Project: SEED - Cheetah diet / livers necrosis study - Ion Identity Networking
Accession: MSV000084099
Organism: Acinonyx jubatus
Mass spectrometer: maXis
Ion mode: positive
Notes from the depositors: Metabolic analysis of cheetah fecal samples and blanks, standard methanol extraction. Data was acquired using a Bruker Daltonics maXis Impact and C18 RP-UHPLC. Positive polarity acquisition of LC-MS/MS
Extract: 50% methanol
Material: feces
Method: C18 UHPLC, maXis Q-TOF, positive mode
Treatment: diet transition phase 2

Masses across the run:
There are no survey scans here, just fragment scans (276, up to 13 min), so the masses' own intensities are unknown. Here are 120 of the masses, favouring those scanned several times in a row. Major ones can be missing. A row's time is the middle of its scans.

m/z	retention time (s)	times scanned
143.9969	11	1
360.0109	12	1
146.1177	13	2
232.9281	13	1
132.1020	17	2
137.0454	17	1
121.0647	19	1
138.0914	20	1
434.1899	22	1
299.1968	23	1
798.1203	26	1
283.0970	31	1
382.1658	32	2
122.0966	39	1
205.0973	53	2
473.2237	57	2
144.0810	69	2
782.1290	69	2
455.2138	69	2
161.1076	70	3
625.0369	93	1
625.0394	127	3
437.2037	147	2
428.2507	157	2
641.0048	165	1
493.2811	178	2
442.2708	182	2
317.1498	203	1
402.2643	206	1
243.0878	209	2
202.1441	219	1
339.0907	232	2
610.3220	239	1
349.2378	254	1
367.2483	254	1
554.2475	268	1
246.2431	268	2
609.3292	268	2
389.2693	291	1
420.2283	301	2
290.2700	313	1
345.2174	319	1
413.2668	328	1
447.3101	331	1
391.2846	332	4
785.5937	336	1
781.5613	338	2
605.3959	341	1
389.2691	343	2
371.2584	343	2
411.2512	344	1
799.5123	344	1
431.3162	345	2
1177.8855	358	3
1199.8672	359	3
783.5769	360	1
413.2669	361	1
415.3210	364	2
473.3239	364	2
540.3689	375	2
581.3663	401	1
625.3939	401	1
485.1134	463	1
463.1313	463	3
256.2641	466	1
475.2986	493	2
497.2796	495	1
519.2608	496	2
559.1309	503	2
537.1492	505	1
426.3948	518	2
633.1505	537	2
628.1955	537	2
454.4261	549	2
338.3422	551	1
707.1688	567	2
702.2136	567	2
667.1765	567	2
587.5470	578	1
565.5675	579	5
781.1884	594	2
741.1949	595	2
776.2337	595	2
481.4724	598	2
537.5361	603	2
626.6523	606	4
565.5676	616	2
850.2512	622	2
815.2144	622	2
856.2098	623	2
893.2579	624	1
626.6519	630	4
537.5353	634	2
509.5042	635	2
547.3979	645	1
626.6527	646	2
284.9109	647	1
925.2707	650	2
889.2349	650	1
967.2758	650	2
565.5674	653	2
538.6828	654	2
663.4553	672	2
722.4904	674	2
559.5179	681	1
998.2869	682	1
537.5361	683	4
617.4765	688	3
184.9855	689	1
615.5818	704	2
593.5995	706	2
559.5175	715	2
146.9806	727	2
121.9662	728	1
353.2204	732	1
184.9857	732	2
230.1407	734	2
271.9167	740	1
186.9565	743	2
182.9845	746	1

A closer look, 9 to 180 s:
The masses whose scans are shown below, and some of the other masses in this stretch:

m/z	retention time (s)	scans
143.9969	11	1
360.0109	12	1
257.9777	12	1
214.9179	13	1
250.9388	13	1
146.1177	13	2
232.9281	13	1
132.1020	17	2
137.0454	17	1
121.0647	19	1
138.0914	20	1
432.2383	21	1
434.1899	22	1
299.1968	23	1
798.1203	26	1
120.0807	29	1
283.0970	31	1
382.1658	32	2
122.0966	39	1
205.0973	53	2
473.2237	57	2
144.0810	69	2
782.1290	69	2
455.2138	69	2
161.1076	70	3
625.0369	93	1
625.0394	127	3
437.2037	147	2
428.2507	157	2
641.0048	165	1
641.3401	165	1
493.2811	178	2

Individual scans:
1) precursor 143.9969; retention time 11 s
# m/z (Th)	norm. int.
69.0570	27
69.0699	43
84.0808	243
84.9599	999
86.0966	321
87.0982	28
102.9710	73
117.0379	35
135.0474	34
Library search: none. No formula scored well.

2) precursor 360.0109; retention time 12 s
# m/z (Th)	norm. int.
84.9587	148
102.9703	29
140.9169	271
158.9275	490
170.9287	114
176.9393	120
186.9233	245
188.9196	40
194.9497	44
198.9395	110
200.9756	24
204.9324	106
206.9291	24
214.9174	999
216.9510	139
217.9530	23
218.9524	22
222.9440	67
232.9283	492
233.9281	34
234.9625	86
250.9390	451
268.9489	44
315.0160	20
Reads as inorganic or metal-containing ion. Estimated probability 0.80.

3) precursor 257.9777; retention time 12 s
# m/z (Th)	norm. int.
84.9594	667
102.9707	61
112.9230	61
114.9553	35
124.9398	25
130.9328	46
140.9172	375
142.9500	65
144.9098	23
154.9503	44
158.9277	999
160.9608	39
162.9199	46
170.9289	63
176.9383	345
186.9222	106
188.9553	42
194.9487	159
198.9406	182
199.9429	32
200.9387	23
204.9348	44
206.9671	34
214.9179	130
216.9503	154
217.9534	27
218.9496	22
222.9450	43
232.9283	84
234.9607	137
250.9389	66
Reads as inorganic or metal-containing ion. Estimated probability 0.80.

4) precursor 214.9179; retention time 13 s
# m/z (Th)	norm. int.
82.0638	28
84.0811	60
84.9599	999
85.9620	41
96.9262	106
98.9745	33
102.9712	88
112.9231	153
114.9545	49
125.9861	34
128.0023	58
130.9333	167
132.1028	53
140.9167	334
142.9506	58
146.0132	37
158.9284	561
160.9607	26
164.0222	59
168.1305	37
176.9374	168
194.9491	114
Reads as inorganic or metal-containing ion. Estimated probability 0.80.

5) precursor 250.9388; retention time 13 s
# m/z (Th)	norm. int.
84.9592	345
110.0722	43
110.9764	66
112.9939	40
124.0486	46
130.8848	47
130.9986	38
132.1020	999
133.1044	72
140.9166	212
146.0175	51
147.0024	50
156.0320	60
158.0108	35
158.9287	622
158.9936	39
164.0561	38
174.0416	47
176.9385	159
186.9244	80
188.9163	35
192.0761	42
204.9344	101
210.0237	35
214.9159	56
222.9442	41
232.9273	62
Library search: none. No formula scored well. Neutral losses: CH2O2 to 204.9344, C2H2O3 to 176.9385.

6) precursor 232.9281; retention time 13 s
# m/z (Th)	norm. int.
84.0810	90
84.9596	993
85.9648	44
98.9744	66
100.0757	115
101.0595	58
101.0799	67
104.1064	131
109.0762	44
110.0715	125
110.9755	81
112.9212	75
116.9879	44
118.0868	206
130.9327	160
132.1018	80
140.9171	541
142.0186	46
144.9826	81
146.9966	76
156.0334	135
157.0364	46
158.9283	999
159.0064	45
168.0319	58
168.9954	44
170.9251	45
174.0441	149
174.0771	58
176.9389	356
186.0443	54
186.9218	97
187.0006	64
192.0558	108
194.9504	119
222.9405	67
Reads as inorganic or metal-containing ion. Estimated probability 0.80.

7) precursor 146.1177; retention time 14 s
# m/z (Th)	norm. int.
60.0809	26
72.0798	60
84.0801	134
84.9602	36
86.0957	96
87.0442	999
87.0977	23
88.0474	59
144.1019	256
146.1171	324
Tentatively Acetylcholine, CC(=O)OCC[N+](C)(C)C (C7H16NO2, [M]+). Estimated probability 0.57.
Peak assignments: 84.0801 C5H10N+ loss of C2H6O2; 86.0957 C5H12N+ loss of C2H4O2; 87.0442 C4H7O2+ loss of C3H9N; 146.1171 precursor
Candidates for C7H16NO2 [M]+, with the chance of each: Acetylcholine, CC(=O)OCC[N+](C)(C)C: 0.57; Deoxycarnitine, C[N+](C)(C)CCCC(=O)O: 0.09; not listed: 0.34

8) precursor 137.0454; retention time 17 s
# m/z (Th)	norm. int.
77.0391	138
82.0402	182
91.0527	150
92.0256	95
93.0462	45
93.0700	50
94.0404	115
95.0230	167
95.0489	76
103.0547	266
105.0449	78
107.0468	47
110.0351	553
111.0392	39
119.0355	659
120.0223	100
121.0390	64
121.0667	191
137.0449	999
Likely Hypoxanthine, Oc1ncnc2nc[nH]c12 (C5H4N4O, [M+H]+). Estimated probability 0.82.
Peak assignments: 82.0402 C3H4N3+ loss of C2HNO; 94.0404 C4H4N3+ loss of HNCO; 110.0351 C4H4N3O+ loss of HCN; 119.0355 C5H3N4+ loss of H2O; 137.0449 precursor
Candidates for C5H4N4O [M+H]+, with the chance of each: Hypoxanthine, Oc1ncnc2nc[nH]c12: 0.82; Allopurinol, Oc1ncnc2n[nH]cc12: 0.05; not listed: 0.13

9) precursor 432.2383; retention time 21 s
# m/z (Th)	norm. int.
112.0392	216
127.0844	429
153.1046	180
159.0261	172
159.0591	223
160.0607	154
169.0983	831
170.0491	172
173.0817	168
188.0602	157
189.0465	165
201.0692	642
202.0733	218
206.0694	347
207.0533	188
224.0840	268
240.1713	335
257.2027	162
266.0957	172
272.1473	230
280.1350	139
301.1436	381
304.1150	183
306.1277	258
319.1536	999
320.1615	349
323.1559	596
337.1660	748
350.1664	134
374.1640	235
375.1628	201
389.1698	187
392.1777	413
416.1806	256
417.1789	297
Ion formula probably C24H34NO6+.

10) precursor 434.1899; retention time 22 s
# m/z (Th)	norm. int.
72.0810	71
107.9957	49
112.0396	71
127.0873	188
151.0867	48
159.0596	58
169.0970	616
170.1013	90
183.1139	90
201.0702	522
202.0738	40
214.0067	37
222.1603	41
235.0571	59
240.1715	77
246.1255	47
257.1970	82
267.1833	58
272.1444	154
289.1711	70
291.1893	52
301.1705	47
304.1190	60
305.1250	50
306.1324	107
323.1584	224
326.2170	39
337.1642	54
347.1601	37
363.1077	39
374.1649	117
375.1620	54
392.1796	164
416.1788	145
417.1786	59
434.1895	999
C17H32N5O4S2+; most likely C17H31N5O4S2 as [M+H]+. No structure assigned. Estimated probability 0.83.
Peak assignments: 72.0810 C4H10N+; 112.0396 C5H6NO2+; 127.0873 C6H11N2O+; 151.0867 C8H11N2O+; 159.0596 C6H11N2OS+; 169.0970 C8H13N2O2+; 183.1139 C9H15N2O2+; 222.1603 C12H20N3O+; 240.1715 C12H22N3O2+; 257.1970 C12H25N4O2+; 305.1250 C14H25O3S2+; 392.1796 C15H30N5O3S2+ loss of C2H2O; 416.1788 C17H30N5O3S2+ loss of H2O; 434.1895 precursor

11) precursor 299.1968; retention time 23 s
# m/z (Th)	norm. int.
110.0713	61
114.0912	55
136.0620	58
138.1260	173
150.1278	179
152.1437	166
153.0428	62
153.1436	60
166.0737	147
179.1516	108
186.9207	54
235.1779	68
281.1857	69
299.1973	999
C15H27N2O4+; most likely C15H26N2O4 as [M+H]+. No structure assigned. Estimated probability 0.91. Class: Quinolizidines. A better scan would help confirm this.
Peak assignments: 114.0912 C6H12NO+; 150.1278 C10H16N+; 152.1437 C10H18N+; 153.0428 C7H7NO3+•; 166.0737 C8H10N2O2+•; 281.1857 C15H25N2O3+ loss of H2O; 299.1973 precursor
Candidates for C15H26N2O4 [M+H]+, with the chance of each: O=C(O)CCC(O)C(=O)NCC1CCCN2CCCCC12 (in silico): 0.14; not listed: 0.86

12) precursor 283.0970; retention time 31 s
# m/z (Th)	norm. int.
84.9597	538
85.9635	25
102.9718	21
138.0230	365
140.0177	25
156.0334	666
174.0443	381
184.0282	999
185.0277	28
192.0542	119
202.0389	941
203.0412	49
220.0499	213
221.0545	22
Probably not a sample metabolite as such: calcium adduct ion, CaC11H19N2O4+. Estimated probability 0.78.

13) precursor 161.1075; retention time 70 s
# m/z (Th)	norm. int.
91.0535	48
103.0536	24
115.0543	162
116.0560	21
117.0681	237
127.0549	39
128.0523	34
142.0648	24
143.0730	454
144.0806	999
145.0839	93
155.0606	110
Likely Tryptamine, NCCc1c[nH]c2ccccc12 (C10H12N2, [M+H]+). Estimated probability 0.83. Class: Indoles and derivatives.
Peak assignments: 91.0535 C7H7+ loss of C3H6N2; 115.0543 C9H7+ loss of CH6N2; 143.0730 C10H9N+•; 144.0806 C10H10N+ loss of NH3
Candidates for C10H12N2 [M+H]+, with the chance of each: Tryptamine, NCCc1c[nH]c2ccccc12: 0.83; not listed: 0.17

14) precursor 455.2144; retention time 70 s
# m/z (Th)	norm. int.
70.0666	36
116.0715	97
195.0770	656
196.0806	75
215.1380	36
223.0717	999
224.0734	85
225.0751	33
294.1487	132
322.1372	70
Ion formula probably C20H31N4O8+. This spectrum alone may not be enough to confirm it. Estimated probability 0.61.
Peak assignments: 116.0715 C5H10NO2+; 195.0770 C9H11N2O3+; 223.0717 C10H11N2O4+; 294.1487 C19H20NO2+

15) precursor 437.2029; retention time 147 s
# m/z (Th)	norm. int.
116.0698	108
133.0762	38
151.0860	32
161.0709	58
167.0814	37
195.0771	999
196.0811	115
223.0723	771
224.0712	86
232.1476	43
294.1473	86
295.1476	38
Ion formula probably C20H29N4O7+. Estimated probability 0.58.
Peak assignments: 116.0698 C5H10NO2+; 161.0709 C9H9N2O+; 195.0771 C9H11N2O3+; 223.0723 C10H11N2O4+; 224.0712 C14H10NO2+

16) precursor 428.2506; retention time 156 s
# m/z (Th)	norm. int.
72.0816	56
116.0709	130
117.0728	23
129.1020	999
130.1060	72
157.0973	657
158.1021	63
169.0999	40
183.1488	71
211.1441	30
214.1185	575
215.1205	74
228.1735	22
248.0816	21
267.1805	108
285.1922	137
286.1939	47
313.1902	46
[M+H]+ of C19H33N5O6; a weak lead is CC(C)C(NC(=O)CN)C(=O)NCC(=O)NC(C(=O)N1CCCC1C(=O)O)C(C)C or something close to it. Estimated probability 0.61. Class: Polypeptides.
Peak assignments: 72.0816 C4H10N+; 116.0709 C5H10NO2+; 129.1020 C6H13N2O+; 157.0973 C7H13N2O2+; 183.1488 C10H19N2O+; 214.1185 C9H16N3O3+; 267.1805 C12H27O6+; 285.1922 C13H25N4O3+

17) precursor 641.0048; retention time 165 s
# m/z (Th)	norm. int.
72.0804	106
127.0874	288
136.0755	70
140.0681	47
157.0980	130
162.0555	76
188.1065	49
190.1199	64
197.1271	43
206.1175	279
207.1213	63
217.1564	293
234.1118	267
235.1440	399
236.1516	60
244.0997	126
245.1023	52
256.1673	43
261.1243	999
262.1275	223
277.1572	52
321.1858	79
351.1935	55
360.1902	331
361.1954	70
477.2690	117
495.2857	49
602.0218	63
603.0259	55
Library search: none. No formula scored well. Low-mass fragments fit 136.0755 C8H10NO+, 72.0804 C4H10N+.

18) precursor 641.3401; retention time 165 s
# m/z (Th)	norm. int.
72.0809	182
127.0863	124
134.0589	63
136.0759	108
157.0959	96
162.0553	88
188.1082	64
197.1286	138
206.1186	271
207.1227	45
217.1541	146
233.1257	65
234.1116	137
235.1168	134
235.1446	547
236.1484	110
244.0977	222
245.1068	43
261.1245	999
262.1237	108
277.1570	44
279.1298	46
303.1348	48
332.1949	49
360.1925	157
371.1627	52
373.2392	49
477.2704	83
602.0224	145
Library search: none. No formula scored well. Low-mass fragments fit 136.0759 C8H10NO+, 127.0863 C6H11N2O+, 72.0809 C4H10N+.

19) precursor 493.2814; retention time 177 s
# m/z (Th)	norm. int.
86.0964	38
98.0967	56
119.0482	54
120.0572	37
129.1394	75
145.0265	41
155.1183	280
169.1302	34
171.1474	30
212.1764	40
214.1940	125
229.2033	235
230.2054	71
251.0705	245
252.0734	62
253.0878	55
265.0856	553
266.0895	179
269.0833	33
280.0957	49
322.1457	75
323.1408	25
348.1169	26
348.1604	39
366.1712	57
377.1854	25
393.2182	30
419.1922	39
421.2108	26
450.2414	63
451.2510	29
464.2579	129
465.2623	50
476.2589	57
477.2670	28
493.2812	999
[M+H]+ of C28H36N4O4; a weak lead is O=C1C2c3cc(ccc3OC2c2ccc(O)cc2)C2CC(O)=NCCCN1CCCCNCCCN2 or something close to it. Estimated probability 0.51.
Peak assignments: 86.0964 C5H12N+; 98.0967 C6H12N+; 129.1394 C7H17N2+; 155.1183 C8H15N2O+; 212.1764 C11H22N3O+; 229.2033 C11H25N4O+; 251.0705 C16H11O3+; 265.0856 C17H13O3+; 348.1604 C22H22NO3+; 366.1712 C22H24NO4+; 377.1854 C23H25N2O3+; 393.2182 C24H29N2O3+; 493.2812 precursor
Candidates for C28H36N4O4 [M+H]+, with the chance of each: O=C1C2c3cc(ccc3OC2c2ccc(O)cc2)C2CC(O)=NCCCN1CCCCNCCCN2: 0.35; O=C1CC2NCCCNCCCCN(CCCN1)C(=O)C=Cc1ccc(O)c(c1)Oc1ccc2cc1: 0.12; O=C1CC2NCCCNCCCCN(CCCN1)C(=O)C1c3c(cccc32)OC1c1ccc(O)cc1: 0.11; O=C1CC2NCCCCNCCCN(CCCN1)C(=O)C1c3cc2ccc3OC1c1ccc(O)cc1: 0.06; not listed: 0.36

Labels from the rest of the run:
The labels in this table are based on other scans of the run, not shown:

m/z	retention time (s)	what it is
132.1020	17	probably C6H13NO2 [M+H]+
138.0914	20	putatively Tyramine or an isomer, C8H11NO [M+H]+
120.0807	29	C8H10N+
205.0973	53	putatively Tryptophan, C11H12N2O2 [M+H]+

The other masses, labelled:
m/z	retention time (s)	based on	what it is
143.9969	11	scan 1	not assigned
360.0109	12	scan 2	probably an inorganic or metal-containing ion
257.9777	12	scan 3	probably an inorganic or metal-containing ion
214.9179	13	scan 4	probably an inorganic or metal-containing ion
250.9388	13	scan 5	not assigned
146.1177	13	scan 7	tentatively Acetylcholine, C7H16NO2 [M]+
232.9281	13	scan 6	probably an inorganic or metal-containing ion
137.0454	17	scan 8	likely Hypoxanthine, C5H4N4O [M+H]+
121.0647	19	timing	probably [M+H-NH3]+ of the molecule that gives 138.0914 (putatively Tyramine or an isomer)
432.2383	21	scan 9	tentatively C24H34NO6+
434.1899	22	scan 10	probably C17H31N5O4S2 [M+H]+
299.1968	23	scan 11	probably C15H26N2O4 [M+H]+
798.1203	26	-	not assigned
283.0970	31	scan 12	probably a calcium adduct ion
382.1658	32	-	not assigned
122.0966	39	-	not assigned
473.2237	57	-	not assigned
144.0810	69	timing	probably [M+H-NH3]+ of the molecule that gives 161.1076 (likely Tryptamine)
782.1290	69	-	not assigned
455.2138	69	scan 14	tentatively C20H31N4O8+
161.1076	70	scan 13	likely Tryptamine, C10H12N2 [M+H]+
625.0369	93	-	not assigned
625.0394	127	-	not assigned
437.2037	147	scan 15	tentatively C20H29N4O7+
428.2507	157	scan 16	tentatively CC(C)C(NC(=O)CN)C(=O)NCC(=O)NC(C(=O)N1CCCC1C(=O)O)C(C)C or an isomer, C19H33N5O6 [M+H]+
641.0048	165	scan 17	not assigned
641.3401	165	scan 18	not assigned
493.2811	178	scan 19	tentatively O=C1C2c3cc(ccc3OC2c2ccc(O)cc2)C2CC(O)=NCCCN1CCCCNCCCN2 or an isomer, C28H36N4O4 [M+H]+

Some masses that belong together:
- At 20 s, 2 masses probably come from one molecule, putatively Tyramine or an isomer (C8H11NO): 138.0914 [M+H]+ and 121.0647 [M+H-NH3]+.
- At 70 s, 2 masses probably come from one molecule, likely Tryptamine (C10H12N2): 161.1076 [M+H]+ and 144.0810 [M+H-NH3]+.